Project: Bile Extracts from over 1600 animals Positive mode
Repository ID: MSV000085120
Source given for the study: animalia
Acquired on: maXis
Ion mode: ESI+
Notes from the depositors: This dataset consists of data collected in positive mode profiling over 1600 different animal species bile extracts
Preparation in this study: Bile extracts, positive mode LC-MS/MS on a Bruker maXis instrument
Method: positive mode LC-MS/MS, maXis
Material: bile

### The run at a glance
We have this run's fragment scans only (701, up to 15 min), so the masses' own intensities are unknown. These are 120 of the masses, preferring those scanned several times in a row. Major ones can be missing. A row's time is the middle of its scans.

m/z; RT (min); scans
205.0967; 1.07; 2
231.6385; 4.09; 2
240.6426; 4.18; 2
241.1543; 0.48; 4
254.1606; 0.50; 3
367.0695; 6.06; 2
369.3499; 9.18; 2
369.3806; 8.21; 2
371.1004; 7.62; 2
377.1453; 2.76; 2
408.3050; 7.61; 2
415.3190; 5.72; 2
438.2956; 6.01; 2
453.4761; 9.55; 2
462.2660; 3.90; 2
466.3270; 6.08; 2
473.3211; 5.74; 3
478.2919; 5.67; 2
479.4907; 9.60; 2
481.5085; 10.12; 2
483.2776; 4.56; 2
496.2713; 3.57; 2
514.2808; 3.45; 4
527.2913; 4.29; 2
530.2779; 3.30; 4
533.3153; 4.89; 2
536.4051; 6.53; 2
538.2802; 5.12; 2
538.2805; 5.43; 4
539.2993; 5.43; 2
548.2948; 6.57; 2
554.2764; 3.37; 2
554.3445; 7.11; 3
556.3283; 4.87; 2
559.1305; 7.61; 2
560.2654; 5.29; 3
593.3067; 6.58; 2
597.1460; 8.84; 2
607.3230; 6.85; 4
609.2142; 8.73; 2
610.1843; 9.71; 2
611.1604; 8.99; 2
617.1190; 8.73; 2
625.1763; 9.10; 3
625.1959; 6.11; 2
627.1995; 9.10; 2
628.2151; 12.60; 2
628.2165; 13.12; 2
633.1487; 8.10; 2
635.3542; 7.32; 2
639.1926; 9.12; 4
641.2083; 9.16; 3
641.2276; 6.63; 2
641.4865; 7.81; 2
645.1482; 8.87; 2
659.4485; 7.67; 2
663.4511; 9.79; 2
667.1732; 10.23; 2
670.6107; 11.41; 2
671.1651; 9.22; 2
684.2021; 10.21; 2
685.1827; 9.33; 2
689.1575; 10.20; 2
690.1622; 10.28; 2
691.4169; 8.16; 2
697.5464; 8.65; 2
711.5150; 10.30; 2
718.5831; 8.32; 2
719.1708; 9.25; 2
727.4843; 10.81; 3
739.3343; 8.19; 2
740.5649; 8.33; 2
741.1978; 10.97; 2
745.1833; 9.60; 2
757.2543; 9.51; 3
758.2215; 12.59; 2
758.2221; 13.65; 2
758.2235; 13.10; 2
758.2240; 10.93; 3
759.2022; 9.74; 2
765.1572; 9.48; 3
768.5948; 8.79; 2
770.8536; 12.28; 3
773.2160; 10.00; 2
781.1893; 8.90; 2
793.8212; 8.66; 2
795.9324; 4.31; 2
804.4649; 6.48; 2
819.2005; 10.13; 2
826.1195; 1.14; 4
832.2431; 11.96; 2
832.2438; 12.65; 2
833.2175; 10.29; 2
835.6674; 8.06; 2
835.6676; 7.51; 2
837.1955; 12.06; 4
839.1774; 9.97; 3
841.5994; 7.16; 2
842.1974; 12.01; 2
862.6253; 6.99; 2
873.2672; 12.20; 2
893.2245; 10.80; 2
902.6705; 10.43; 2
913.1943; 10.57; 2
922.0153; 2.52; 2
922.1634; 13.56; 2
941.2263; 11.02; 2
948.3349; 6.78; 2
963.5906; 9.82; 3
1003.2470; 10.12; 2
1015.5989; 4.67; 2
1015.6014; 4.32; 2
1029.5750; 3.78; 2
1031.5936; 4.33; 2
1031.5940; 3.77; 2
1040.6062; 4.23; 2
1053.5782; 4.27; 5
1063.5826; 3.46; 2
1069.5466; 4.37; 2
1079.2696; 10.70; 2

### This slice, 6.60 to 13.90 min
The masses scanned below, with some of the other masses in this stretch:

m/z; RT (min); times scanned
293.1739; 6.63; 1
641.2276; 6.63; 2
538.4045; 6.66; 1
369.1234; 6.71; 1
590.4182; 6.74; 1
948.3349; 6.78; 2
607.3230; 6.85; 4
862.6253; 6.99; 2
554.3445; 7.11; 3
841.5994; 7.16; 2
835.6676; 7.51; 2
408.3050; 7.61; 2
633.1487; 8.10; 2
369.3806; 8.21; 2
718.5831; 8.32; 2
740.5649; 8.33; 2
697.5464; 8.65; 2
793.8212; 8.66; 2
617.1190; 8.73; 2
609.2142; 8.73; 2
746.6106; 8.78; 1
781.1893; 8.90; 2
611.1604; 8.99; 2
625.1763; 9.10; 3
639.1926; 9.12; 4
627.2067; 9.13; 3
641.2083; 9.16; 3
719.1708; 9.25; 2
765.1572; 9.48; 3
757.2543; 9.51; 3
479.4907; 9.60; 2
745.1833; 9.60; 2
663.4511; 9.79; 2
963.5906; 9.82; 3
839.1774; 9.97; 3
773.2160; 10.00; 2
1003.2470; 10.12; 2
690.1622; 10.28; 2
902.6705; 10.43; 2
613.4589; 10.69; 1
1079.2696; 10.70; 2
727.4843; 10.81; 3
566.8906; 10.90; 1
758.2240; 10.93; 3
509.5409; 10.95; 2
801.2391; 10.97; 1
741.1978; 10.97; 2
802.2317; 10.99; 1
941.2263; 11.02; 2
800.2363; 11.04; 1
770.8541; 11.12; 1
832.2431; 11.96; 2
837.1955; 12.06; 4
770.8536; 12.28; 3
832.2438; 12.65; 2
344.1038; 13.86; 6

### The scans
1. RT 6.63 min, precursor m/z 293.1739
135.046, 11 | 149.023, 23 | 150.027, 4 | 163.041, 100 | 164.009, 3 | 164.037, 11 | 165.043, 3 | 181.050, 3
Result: Ion C17H25O4+, likely [M+H]+ of C17H24O4; structure open. Confidence 0.97.
Annotated peaks:
- 135.046 C8H7O2+
- 149.023 C8H5O3+
- 163.041 C9H7O3+

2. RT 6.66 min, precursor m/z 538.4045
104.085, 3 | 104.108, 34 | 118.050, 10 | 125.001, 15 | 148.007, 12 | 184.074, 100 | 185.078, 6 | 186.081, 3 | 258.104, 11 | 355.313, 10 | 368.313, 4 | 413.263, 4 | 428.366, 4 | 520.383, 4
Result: Fragments with one fitting formula: 118.050 C4H8NO3+, 104.108 C5H14NO+.

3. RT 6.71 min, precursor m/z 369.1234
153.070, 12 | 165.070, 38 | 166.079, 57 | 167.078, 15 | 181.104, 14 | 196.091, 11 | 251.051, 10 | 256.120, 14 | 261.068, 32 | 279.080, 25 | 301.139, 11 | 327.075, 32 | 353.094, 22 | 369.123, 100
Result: Ion C21H22O4P+, likely [M+H]+ of C21H21O4P; structure open. Confidence 0.94.
Annotated peaks:
- 153.070 C12H9+
- 165.070 C13H9+
- 327.075 C18H16O4P+ (C3H6 lost)
- 353.094 C20H18O4P+ (CH4 lost)
- 369.123 precursor

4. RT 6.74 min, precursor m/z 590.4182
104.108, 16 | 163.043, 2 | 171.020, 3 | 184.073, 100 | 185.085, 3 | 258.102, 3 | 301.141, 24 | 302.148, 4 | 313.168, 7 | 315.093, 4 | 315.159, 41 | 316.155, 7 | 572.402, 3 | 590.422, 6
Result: [M+H]+ of LPC 23:2, C31H60NO7P (rule-based lipid annotation).
Annotated peaks:
- 104.108 C5H14NO+
- 184.073 C5H15NO4P+
- 590.422 precursor

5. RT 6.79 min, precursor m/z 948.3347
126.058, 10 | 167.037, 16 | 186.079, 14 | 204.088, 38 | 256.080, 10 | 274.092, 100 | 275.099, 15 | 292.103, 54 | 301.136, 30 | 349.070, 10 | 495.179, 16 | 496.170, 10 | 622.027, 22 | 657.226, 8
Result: Ion formula probably C36H58N3O26+. Confidence 0.65.
Annotated peaks:
- 204.088 C8H14NO5+
- 274.092 C11H16NO7+
- 275.099 C8H19O10+
- 292.103 C11H18NO8+
- 622.027 C12H20N3O26+
Candidates for C36H59N3O27 [M+H-H2O]+, with the chance of each:
- CC(=O)NC1C(O)CC(OCC2OC(O)C(NC(C)=O)C(OC3OC(CO)C(O)C(OC4(C(=O)O)CC(O)C(NC(C)=O)C(C(O)C(O)CO)O4)C3O)C2O)(C(=O)O)OC1C(O)C(O)CO, p=0.23
- none of these, p=0.77

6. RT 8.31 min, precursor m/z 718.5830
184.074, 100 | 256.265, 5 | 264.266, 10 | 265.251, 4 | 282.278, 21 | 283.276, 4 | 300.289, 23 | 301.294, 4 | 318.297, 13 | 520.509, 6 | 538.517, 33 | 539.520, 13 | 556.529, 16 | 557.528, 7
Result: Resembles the [M+H]+ spectrum of HexCer 36:0;O4 (m/z 762.6090); the precursor differs by -C2H4O. That gives C40H79NO9 ([M+H]+). Treat the relationship as a lead only.
Annotated peaks:
- 256.265 C16H34NO+
- 282.278 C18H36NO+
- 300.289 C18H38NO2+
- 318.297 C18H40NO3+
- 520.509 C34H66NO2+
- 538.517 C34H68NO3+
- 556.529 C34H70NO4+

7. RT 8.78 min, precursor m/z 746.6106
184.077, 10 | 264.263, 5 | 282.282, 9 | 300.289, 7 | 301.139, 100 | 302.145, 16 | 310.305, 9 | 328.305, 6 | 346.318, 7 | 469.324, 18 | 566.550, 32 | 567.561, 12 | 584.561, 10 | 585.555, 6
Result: Ion C42H84NO9+, likely [M+H]+ of C42H83NO9; structure open. Confidence 0.76.
Annotated peaks:
- 184.077 C12H10NO+
- 282.282 C18H36NO+
- 300.289 C18H38NO2+
- 566.550 C36H72NO3+
- 584.561 C36H74NO4+
- 585.555 C40H73O2+

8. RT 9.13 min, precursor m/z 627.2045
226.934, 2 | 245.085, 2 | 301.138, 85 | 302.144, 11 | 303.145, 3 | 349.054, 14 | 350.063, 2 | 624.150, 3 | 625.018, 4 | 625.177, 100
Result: No confident match or formula.

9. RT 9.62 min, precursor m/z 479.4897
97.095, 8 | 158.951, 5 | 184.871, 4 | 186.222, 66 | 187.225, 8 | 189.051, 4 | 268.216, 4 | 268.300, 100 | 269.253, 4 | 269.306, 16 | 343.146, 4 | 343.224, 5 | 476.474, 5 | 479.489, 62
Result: Ion C31H63N2O+, likely [M+H]+ of C31H62N2O; structure open. Confidence 0.91.
Annotated peaks:
- 186.222 C12H28N+
- 268.300 C18H38N+
- 479.489 precursor
Candidates for C31H62N2O [M+H]+, with the chance of each:
- CCCCCCCCC=CCCCCCCCCNC(=O)NCCCCCCCCCCCC (in silico), p=0.18
- none of these, p=0.82

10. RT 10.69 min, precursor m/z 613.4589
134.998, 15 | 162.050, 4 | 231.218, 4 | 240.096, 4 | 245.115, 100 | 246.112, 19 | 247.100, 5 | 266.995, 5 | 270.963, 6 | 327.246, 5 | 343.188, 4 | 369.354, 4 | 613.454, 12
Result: Ion formula probably C40H62NaO3+. This ion alone may not settle the call. Confidence 0.52.
Annotated peaks:
- 369.354 C27H45+
- 613.454 precursor

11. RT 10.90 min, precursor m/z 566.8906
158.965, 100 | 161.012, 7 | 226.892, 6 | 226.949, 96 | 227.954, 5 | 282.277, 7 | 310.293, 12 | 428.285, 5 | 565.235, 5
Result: Reads as salt cluster ion. Confidence 0.80.

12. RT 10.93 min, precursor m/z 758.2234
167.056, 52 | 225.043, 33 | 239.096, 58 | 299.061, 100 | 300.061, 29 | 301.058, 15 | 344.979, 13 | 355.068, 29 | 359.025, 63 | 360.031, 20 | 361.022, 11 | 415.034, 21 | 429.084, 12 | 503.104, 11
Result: Reads as siloxane background ion. Confidence 0.95.

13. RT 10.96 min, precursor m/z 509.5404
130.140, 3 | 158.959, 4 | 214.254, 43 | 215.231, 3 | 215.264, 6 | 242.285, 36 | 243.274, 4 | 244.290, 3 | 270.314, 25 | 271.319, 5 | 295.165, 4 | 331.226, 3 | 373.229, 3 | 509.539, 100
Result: Ion C33H69N2O+, likely [M+H]+ of C33H68N2O; structure open. This scan alone may not settle the call. Confidence 0.82.
Annotated peaks:
- 214.254 C14H32N+
- 242.285 C16H36N+
- 270.314 C18H40N+
- 509.539 precursor
Candidates for C33H68N2O [M+H]+, with the chance of each:
- 1-octadecyl-3-tetradecylurea, CCCCCCCCCCCCCCCCCCNC(=O)NCCCCCCCCCCCCCC, p=0.37
- 1,3-dihexadecylurea, CCCCCCCCCCCCCCCCNC(=O)NCCCCCCCCCCCCCCCC, p=0.18
- none of these, p=0.45

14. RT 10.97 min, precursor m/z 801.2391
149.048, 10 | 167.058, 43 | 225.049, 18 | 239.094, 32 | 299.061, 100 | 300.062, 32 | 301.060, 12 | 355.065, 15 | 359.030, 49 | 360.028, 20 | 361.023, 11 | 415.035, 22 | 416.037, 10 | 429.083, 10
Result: Reads as siloxane background ion. Confidence 0.95.

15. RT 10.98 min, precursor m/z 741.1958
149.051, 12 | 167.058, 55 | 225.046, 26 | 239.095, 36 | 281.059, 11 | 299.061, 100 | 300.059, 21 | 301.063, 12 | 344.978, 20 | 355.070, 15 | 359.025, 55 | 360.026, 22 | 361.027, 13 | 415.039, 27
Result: Reads as siloxane background ion. Confidence 0.95.

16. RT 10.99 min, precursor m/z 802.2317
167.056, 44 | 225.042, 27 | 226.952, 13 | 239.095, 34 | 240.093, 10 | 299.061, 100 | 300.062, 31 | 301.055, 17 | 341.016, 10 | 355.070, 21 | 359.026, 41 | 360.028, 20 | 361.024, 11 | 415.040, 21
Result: Reads as siloxane background ion. Confidence 0.95.

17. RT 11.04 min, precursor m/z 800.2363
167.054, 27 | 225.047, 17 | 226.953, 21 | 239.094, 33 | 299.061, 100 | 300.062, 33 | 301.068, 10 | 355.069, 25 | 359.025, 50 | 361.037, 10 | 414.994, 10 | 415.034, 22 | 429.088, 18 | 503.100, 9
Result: Reads as siloxane background ion. Confidence 0.95.

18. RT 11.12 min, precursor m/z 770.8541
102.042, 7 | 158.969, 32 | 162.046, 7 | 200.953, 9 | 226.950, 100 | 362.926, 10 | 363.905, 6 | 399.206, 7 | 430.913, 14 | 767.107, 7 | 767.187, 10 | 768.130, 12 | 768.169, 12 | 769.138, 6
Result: Reads as salt cluster ion. Confidence 0.90.

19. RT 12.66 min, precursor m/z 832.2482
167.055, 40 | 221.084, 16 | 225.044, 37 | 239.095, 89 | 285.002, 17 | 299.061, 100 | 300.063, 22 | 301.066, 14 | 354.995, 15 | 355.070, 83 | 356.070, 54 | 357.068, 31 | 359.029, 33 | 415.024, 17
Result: Reads as siloxane background ion. Confidence 0.95.

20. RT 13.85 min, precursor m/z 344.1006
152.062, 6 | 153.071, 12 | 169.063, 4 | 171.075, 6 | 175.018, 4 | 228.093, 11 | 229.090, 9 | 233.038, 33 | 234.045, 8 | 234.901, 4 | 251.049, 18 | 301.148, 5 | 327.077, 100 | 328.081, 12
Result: Reads as metal adduct ion. Confidence 0.58.

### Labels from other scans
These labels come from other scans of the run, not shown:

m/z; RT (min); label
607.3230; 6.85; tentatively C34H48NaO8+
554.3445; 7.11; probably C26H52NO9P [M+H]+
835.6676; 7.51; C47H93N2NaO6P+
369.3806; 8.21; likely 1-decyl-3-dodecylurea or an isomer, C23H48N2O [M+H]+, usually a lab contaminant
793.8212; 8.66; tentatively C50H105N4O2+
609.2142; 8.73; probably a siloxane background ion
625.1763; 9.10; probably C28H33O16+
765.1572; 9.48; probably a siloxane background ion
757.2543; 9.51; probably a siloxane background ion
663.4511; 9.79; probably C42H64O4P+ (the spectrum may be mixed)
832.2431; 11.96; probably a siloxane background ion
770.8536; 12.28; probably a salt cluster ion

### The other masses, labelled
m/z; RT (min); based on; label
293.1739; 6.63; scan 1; probably C17H24O4 [M+H]+
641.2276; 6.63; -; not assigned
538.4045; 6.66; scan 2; not assigned
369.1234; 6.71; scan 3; probably C21H21O4P [M+H]+
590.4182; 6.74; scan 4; LPC 23:2, C31H60NO7P [M+H]+
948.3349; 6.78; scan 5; tentatively C36H58N3O26+
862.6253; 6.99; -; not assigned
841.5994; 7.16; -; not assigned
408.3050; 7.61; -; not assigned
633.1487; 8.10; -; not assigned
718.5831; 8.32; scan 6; probably C40H79NO9 [M+H]+
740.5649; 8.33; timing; probably [M+Na]+ of the molecule that gives 718.5831 (C40H79NO9)
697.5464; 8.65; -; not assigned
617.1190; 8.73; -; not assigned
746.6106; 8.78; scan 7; probably C42H83NO9 [M+H]+
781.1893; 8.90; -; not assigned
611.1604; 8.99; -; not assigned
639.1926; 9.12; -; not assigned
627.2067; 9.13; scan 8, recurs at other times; not assigned (perhaps background, or a peak's tail)
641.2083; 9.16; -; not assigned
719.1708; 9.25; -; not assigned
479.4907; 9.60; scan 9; probably C31H62N2O [M+H]+
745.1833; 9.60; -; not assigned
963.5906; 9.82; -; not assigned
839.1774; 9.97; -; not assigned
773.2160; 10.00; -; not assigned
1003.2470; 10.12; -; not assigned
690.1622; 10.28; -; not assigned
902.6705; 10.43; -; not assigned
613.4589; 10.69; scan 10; tentatively C40H62NaO3+
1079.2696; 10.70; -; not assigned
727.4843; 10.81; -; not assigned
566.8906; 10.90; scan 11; probably a salt cluster ion
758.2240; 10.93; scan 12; probably a siloxane background ion
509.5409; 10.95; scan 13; probably C33H68N2O [M+H]+
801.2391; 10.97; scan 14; probably a siloxane background ion
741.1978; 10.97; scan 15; probably a siloxane background ion
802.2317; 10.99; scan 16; probably a siloxane background ion
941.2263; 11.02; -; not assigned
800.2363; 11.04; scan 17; probably a siloxane background ion
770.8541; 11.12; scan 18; probably a salt cluster ion
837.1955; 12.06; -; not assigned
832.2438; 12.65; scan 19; probably a siloxane background ion
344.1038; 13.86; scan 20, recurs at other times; probably a metal adduct ion (perhaps background, or a peak's tail)

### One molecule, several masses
- At 8.32 min, 2 masses probably come from one molecule, C40H79NO9: 718.5831 [M+H]+ and 740.5649 [M+Na]+.